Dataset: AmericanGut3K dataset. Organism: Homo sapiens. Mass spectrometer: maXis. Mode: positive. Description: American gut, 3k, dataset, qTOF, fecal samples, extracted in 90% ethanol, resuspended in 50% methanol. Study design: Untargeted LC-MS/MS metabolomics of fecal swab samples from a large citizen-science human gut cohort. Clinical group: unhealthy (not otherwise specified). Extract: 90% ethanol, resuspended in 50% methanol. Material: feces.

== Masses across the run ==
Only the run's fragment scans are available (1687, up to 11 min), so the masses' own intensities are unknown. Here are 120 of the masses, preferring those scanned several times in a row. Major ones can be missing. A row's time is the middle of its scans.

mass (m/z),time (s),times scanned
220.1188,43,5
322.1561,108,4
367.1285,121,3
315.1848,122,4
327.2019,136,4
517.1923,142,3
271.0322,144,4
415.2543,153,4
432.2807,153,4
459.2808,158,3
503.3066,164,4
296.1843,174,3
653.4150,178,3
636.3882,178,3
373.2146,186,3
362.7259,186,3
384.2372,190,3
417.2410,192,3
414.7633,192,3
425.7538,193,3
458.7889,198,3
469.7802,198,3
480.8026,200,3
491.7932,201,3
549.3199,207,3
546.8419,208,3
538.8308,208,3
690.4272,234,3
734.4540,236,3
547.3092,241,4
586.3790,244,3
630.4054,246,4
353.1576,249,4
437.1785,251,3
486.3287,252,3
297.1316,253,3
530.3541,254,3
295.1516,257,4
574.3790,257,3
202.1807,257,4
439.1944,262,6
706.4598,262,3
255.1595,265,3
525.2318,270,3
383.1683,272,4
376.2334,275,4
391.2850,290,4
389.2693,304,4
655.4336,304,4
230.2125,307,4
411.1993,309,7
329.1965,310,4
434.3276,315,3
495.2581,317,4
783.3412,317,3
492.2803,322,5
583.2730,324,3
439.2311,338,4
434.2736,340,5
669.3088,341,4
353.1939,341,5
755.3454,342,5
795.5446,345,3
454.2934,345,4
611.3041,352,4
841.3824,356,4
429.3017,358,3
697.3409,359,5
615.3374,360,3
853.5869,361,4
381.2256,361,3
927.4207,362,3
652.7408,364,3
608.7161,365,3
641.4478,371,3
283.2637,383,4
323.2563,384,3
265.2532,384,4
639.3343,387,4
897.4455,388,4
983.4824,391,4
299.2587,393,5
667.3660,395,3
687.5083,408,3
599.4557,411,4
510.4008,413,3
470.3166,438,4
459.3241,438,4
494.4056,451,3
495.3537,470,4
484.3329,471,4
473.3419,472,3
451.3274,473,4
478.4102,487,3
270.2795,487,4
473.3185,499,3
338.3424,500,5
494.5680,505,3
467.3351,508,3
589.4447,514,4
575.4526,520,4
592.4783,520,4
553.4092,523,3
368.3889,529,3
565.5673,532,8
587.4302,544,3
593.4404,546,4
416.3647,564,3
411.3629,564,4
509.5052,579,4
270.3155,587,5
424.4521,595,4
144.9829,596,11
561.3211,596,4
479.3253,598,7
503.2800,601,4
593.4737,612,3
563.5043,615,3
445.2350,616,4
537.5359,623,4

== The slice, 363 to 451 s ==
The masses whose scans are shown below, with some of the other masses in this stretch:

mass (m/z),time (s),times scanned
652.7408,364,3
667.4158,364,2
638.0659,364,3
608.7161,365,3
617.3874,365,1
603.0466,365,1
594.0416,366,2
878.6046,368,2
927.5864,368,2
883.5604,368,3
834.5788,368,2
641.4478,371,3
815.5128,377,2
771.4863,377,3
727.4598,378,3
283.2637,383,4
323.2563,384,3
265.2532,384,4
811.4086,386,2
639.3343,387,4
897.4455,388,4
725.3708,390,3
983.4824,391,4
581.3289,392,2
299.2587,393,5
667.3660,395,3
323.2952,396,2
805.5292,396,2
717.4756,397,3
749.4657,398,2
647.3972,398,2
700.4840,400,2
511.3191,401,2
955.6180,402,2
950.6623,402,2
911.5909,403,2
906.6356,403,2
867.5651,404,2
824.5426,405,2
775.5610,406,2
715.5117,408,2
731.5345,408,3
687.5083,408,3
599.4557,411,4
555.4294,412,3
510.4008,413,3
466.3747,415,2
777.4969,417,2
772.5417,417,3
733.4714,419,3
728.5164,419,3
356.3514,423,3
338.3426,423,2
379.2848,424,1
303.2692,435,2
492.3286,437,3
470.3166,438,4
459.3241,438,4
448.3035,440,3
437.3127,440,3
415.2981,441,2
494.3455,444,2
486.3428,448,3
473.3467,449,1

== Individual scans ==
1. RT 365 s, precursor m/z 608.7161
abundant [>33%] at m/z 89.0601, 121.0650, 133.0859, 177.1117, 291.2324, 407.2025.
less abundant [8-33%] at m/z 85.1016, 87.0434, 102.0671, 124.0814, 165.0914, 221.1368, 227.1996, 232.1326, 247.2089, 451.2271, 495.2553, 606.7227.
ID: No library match. No formula scored well. Fragments with one fitting formula: 89.0601 C4H9O2+, 87.0434 C4H7O2+, 85.1016 C6H13+. Possible markers: 89.0601 (polyethylene glycol unit).

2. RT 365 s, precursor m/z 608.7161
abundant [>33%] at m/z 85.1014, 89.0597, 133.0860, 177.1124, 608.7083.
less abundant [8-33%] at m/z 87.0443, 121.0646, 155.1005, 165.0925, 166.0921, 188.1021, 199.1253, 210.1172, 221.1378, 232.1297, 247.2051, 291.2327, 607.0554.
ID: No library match. No formula scored well. Fragments with one fitting formula: 89.0597 C4H9O2+, 87.0443 C4H7O2+, 85.1014 C6H13+. Possible markers: 89.0597 (polyethylene glycol unit).

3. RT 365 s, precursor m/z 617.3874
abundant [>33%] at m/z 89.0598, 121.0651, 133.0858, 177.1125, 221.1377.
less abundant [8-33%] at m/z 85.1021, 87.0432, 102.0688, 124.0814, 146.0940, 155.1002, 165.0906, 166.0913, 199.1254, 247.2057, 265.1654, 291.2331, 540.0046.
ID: Tentative composition C30H58NaO11+. The call may need more than this one scan.
Peak assignments: 85.1021 C6H13+ | 87.0432 C4H7O2+ | 89.0598 C4H9O2+ | 121.0651 C8H9O+ | 165.0906 C10H13O2+ | 177.1125 C8H17O4+ | 221.1377 C10H21O5+ | 247.2057 C17H27O+ | 265.1654 C12H25O6+ | 291.2331 C19H31O2+

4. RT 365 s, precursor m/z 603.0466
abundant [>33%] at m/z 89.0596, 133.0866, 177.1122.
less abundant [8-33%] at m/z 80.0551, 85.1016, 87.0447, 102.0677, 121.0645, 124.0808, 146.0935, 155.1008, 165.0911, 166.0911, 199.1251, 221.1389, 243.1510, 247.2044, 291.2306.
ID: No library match. No formula scored well. Fragments with one fitting formula: 89.0596 C4H9O2+, 87.0447 C4H7O2+, 85.1016 C6H13+. Possible markers: 89.0596 (polyethylene glycol unit).

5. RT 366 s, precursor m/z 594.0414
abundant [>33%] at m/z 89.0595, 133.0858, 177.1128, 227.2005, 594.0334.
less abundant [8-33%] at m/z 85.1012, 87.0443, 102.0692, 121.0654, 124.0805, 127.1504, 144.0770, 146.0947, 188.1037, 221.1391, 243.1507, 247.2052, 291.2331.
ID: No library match. No formula scored well. Fragments with one fitting formula: 121.0654 C8H9O+, 89.0595 C4H9O2+, 87.0443 C4H7O2+, 85.1012 C6H13+. Possible markers: 89.0595 (polyethylene glycol unit).

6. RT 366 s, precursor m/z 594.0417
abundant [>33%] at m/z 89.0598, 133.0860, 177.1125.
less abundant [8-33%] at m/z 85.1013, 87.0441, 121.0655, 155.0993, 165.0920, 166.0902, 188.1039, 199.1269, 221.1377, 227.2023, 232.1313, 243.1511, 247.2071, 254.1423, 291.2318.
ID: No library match. No formula scored well. Fragments with one fitting formula: 165.0920 C10H13O2+, 121.0655 C8H9O+, 89.0598 C4H9O2+, 87.0441 C4H7O2+, 85.1013 C6H13+. Possible markers: 89.0598 (polyethylene glycol unit).

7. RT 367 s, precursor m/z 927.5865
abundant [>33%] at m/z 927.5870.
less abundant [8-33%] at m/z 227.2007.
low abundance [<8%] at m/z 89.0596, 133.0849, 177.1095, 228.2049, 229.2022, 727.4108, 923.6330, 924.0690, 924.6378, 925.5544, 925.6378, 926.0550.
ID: Tentative composition C44H88NaO18+. This scan alone may not settle the call.

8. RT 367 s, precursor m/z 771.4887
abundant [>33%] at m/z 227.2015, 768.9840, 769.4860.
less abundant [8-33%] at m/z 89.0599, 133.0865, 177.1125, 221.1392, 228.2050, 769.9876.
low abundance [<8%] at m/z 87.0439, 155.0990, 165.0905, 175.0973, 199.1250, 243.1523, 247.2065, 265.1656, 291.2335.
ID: Tentative composition C39H72NaO13+. This scan alone may not settle the call.
Candidates for C39H72O13 [M+Na]+, with the chance of each: 0.26 CCCCCCCCCc1ccc(OCCOCCOCCOCCOCCOCCOCCOCCOCCOCCOCCOCCO)cc1 | 0.05 CCCCCCC(C)(C)c1ccc(OCCOCCOCCOCCOCCOCCOCCOCCOCCOCCOCCOCCO)cc1 | 0.69 other
Peak assignments: 87.0439 C4H7O2+ | 89.0599 C4H9O2+ | 165.0905 C10H13O2+ | 175.0973 C8H15O4+ | 177.1125 C8H17O4+ | 221.1392 C10H21O5+ | 227.2015 C14H27O2+ | 247.2065 C17H27O+ | 265.1656 C12H25O6+ | 291.2335 C19H31O2+

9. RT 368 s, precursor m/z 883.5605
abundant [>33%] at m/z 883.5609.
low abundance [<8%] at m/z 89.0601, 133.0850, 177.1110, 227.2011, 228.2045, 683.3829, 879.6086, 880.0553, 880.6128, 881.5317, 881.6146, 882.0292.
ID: Tentative composition C42H84NaO17+.

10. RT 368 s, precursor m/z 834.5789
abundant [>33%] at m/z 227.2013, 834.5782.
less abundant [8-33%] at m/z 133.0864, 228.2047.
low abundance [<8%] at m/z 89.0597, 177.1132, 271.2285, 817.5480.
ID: Likely CCCCCCCCCCCC(=O)OCCOCCOCCOCCOCCOCCOCCOCCOCCOCCOCCOCCOCCOCCO or a close isomer (C40H80O16, [M+NH4]+). Likely class: Fatty Acyls.
Peak assignments: 89.0597 C4H9O2+ | 227.2013 C14H27O2+ | 834.5782 C40H84NO16+ precursor

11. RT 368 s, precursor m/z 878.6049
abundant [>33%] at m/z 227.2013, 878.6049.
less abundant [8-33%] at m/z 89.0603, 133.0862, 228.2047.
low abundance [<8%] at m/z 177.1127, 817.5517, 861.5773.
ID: Likely CCCCCCCCCCCC(=O)OCCOCCOCCOCCOCCOCCOCCOCCOCCOCCOCCOCCOCCOCCOCCO or a close isomer (C42H84O17, [M+NH4]+). Likely class: Fatty Acyls.
Peak assignments: 89.0603 C4H9O2+ | 227.2013 C14H27O2+ | 878.6049 C42H88NO17+ precursor

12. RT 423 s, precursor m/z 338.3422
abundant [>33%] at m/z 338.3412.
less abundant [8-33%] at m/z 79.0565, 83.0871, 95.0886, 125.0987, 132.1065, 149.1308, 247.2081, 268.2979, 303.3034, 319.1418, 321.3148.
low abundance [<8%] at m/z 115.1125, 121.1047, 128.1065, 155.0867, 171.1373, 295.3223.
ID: Likely formula C22H43NO ([M+H]+, ion C22H44NO+).

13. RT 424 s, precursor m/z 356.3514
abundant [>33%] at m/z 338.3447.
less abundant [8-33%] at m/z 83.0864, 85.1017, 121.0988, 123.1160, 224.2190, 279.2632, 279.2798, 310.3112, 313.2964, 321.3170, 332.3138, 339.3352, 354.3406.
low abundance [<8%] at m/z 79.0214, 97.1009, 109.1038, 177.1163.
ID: Ion formula C22H46NO2+; adduct and structure open.

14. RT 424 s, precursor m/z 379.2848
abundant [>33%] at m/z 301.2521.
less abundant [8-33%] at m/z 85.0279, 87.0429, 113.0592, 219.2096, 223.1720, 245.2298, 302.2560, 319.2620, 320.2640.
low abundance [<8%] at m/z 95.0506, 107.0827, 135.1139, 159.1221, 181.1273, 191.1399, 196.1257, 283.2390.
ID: Ion formula C23H39O4+; adduct and structure open.
Peak assignments: 85.0279 C4H5O2+ | 113.0592 C6H9O2+ | 219.2096 C16H27+ | 301.2521 C21H33O+ loss of C2H6O3 | 319.2620 C21H35O2+ loss of C2H4O2

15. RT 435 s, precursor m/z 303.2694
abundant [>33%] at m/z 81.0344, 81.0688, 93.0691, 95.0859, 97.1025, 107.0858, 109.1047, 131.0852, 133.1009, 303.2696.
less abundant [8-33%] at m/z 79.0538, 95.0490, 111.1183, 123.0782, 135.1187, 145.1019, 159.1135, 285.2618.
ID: Ion formula C21H35O+; adduct and structure open.

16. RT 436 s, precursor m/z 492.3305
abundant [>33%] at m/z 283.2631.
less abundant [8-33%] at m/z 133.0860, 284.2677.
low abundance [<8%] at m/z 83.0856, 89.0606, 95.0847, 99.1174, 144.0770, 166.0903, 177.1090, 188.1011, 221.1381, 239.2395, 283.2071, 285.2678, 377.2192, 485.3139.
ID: Tentative composition C28H46NO6+. This scan alone may not settle the call.
Peak assignments: 283.2631 C18H35O2+

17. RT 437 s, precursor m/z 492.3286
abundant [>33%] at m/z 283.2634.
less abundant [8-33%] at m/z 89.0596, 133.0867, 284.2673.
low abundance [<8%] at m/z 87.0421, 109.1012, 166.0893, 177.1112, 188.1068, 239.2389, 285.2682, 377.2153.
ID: Tentative composition C28H46NO6+. This scan alone may not settle the call.
Peak assignments: 283.2634 C18H35O2+

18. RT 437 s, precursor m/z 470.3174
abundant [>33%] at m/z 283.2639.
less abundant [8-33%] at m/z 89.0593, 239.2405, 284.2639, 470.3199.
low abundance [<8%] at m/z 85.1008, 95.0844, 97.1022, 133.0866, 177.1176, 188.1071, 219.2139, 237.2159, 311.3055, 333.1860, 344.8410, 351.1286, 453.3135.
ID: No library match. No formula scored well. Fragments with one fitting formula: 89.0593 C4H9O2+.

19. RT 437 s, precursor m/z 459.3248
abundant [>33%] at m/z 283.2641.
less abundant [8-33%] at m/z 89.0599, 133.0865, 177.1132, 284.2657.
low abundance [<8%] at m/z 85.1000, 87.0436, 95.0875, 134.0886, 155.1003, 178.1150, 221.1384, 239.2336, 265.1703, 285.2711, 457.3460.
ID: Tentative composition C27H43N2O4+. This scan alone may not settle the call.
Peak assignments: 283.2641 C18H35O2+

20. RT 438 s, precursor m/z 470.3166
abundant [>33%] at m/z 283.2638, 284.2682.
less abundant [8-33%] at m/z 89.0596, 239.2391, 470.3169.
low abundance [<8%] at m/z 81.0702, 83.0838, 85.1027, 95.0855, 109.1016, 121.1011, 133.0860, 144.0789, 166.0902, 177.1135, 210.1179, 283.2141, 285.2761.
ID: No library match. No formula scored well. Fragments with one fitting formula: 95.0855 C7H11+, 89.0596 C4H9O2+.

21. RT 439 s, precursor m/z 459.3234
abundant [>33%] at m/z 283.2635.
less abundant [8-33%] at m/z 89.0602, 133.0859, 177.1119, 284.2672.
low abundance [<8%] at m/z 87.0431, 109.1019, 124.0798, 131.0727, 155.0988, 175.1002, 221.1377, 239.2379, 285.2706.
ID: Tentative composition C27H43N2O4+. This scan alone may not settle the call.
Peak assignments: 283.2635 C18H35O2+

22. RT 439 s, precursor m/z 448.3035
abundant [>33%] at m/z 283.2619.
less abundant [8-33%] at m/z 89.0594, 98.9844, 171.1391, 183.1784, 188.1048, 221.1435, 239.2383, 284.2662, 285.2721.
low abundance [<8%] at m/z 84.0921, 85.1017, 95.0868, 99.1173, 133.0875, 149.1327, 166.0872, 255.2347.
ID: Tentative composition C26H42NO5+. This scan alone may not settle the call.
Peak assignments: 85.1017 C6H13+ | 99.1173 C7H15+ | 149.1327 C11H17+ | 166.0872 C9H12NO2+ | 171.1391 C10H19O2+ | 239.2383 C16H31O+ | 283.2619 C18H35O2+

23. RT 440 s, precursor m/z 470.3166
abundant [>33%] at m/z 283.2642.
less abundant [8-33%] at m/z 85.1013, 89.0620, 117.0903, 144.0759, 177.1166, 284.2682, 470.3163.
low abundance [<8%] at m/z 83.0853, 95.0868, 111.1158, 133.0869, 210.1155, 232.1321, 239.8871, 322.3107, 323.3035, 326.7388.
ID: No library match. No formula scored well. Fragments with one fitting formula: 144.0759 C5H10N3O2+, 85.1013 C6H13+, 83.0853 C6H11+.

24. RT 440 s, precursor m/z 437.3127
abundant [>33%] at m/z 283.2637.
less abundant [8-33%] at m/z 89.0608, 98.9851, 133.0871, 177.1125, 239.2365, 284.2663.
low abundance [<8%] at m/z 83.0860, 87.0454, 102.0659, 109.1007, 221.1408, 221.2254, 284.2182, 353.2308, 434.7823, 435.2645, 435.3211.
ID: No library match. No formula scored well. Fragments with one fitting formula: 89.0608 C4H9O2+. Possible markers: 89.0608 (polyethylene glycol unit).

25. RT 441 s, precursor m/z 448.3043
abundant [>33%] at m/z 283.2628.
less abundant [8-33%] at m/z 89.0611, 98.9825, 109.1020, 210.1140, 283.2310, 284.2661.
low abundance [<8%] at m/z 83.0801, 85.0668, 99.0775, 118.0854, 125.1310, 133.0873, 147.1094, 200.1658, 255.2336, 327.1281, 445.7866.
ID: Tentative composition C26H42NO5+. This scan alone may not settle the call.
Peak assignments: 109.1020 C8H13+ | 118.0854 C5H12NO2+ | 200.1658 C11H22NO2+ | 210.1140 C11H16NO3+ | 255.2336 C16H31O2+ | 283.2628 C18H35O2+

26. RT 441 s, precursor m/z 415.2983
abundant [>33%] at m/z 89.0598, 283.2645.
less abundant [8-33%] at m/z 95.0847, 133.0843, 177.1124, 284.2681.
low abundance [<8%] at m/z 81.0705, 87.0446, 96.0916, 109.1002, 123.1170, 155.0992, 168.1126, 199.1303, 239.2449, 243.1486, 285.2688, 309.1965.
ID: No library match. No formula scored well. Fragments with one fitting formula: 89.0598 C4H9O2+, 87.0446 C4H7O2+. Possible markers: 89.0598 (polyethylene glycol unit).

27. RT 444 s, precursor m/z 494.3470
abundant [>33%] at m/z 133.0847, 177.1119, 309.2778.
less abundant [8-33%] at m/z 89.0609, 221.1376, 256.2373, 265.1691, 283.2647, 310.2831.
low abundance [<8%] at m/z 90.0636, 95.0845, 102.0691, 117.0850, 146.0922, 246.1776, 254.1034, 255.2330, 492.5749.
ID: Tentative composition C28H48NO6+. This scan alone may not settle the call.
Peak assignments: 254.1034 C12H16NO5+ | 255.2330 C16H31O2+ | 283.2647 C18H35O2+ | 309.2778 C20H37O2+

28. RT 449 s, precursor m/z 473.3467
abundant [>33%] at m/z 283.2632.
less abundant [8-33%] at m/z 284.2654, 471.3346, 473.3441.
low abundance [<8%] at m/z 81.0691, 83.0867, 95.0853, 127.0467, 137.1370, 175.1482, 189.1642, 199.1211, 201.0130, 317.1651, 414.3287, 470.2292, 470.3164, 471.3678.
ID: Ion formula C26H49O7+; adduct and structure open. Another ion of the same compound would help confirm this.
Peak assignments: 95.0853 C7H11+ | 283.2632 C18H35O2+ | 473.3441 C26H49O7+ precursor

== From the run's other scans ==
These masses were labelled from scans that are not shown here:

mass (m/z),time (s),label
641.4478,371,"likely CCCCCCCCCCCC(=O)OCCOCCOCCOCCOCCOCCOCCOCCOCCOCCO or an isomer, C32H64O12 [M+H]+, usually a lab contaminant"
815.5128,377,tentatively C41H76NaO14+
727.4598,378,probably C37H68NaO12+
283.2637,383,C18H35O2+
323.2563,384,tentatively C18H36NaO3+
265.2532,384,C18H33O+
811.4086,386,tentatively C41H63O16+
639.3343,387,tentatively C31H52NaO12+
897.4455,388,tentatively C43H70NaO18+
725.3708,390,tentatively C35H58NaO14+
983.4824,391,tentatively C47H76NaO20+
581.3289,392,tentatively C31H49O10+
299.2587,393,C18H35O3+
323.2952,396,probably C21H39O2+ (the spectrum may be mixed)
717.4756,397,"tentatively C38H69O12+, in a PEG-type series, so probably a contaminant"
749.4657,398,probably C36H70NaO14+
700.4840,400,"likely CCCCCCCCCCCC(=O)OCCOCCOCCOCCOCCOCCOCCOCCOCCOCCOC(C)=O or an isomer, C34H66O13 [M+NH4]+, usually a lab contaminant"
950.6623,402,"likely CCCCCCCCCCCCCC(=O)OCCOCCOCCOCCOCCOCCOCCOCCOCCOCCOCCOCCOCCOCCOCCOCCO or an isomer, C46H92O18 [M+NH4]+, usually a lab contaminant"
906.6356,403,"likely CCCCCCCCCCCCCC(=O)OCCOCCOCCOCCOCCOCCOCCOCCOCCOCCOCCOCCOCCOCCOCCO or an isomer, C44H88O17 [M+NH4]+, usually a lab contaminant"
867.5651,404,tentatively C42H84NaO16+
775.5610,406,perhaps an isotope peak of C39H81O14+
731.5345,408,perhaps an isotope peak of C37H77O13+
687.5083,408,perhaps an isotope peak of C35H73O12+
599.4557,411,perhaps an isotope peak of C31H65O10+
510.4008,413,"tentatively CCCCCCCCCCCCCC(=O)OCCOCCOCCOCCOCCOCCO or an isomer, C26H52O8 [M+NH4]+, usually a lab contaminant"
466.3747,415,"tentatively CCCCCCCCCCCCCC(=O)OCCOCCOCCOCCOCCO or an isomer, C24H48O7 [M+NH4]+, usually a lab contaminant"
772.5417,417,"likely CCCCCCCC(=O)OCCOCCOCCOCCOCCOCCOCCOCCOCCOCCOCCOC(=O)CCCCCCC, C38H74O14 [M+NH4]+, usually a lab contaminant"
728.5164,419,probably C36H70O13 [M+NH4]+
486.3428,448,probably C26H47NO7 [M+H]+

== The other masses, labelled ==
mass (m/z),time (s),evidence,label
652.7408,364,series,"likely a PEG-type polymer or detergent, in a series with steps of C2H4O"
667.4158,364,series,"likely a PEG-type polymer or detergent, in a series with steps of C2H4O"
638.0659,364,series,"likely a PEG-type polymer or detergent, in a series with steps of C2H4O"
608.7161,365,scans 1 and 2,unassigned
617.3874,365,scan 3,tentatively C30H58NaO11+
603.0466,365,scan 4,unassigned
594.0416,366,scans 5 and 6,unassigned
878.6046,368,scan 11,"likely CCCCCCCCCCCC(=O)OCCOCCOCCOCCOCCOCCOCCOCCOCCOCCOCCOCCOCCOCCOCCO or an isomer, C42H84O17 [M+NH4]+, usually a lab contaminant"
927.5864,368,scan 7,tentatively C44H88NaO18+
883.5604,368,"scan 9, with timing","probably [M+Na]+ of the molecule that gives 878.6046 (C42H84O17), usually a lab contaminant"
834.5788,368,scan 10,"likely CCCCCCCCCCCC(=O)OCCOCCOCCOCCOCCOCCOCCOCCOCCOCCOCCOCCOCCOCCO or an isomer, C40H80O16 [M+NH4]+, usually a lab contaminant"
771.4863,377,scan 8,tentatively C39H72NaO13+
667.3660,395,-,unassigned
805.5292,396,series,"likely a PEG-type polymer or detergent, in a series with steps of C2H4O"
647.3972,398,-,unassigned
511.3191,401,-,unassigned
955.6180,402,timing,"probably [M+Na]+ of the molecule that gives 950.6623 (C46H92O18), usually a lab contaminant"
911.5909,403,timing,"probably [M+Na]+ of the molecule that gives 906.6356 (C44H88O17), usually a lab contaminant"
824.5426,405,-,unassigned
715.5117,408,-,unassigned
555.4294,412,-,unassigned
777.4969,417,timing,"probably [M+Na]+ of the molecule that gives 772.5417 (C38H74O14), usually a lab contaminant"
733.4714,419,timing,probably [M+Na]+ of the molecule that gives 728.5164 (C36H70O13)
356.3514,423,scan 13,probably C22H46NO2+
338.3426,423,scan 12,probably C22H43NO [M+H]+
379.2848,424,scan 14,C23H39O4+
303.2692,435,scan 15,probably C21H35O+
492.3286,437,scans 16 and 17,tentatively C28H46NO6+
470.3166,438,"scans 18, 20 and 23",unassigned
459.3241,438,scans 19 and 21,tentatively C27H43N2O4+
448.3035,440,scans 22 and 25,tentatively C26H42NO5+
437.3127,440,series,"likely a PEG-type polymer or detergent, in a series with steps of C2H4O"
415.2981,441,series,"likely a PEG-type polymer or detergent, in a series with steps of C2H4O"
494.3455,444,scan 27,tentatively C28H48NO6+
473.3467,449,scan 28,probably C26H49O7+

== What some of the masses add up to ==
- At 368 s, 2 masses probably come from one molecule, likely CCCCCCCCCCCC(=O)OCCOCCOCCOCCOCCOCCOCCOCCOCCOCCOCCOCCOCCOCCOCCO or an isomer (C42H84O17), usually a lab contaminant: 878.6046 [M+NH4]+ and 883.5604 [M+Na]+.
- At 402 s, 2 masses probably come from one molecule, likely CCCCCCCCCCCCCC(=O)OCCOCCOCCOCCOCCOCCOCCOCCOCCOCCOCCOCCOCCOCCOCCOCCO or an isomer (C46H92O18), usually a lab contaminant: 950.6623 [M+NH4]+ and 955.6180 [M+Na]+.
- At 403 s, 2 masses probably come from one molecule, likely CCCCCCCCCCCCCC(=O)OCCOCCOCCOCCOCCOCCOCCOCCOCCOCCOCCOCCOCCOCCOCCO or an isomer (C44H88O17), usually a lab contaminant: 906.6356 [M+NH4]+ and 911.5909 [M+Na]+.
- At 417 s, 2 masses probably come from one molecule, likely CCCCCCCC(=O)OCCOCCOCCOCCOCCOCCOCCOCCOCCOCCOCCOC(=O)CCCCCCC (C38H74O14), usually a lab contaminant: 772.5417 [M+NH4]+ and 777.4969 [M+Na]+.
- At 419 s, 2 masses probably come from one molecule, C36H70O13: 728.5164 [M+NH4]+ and 733.4714 [M+Na]+.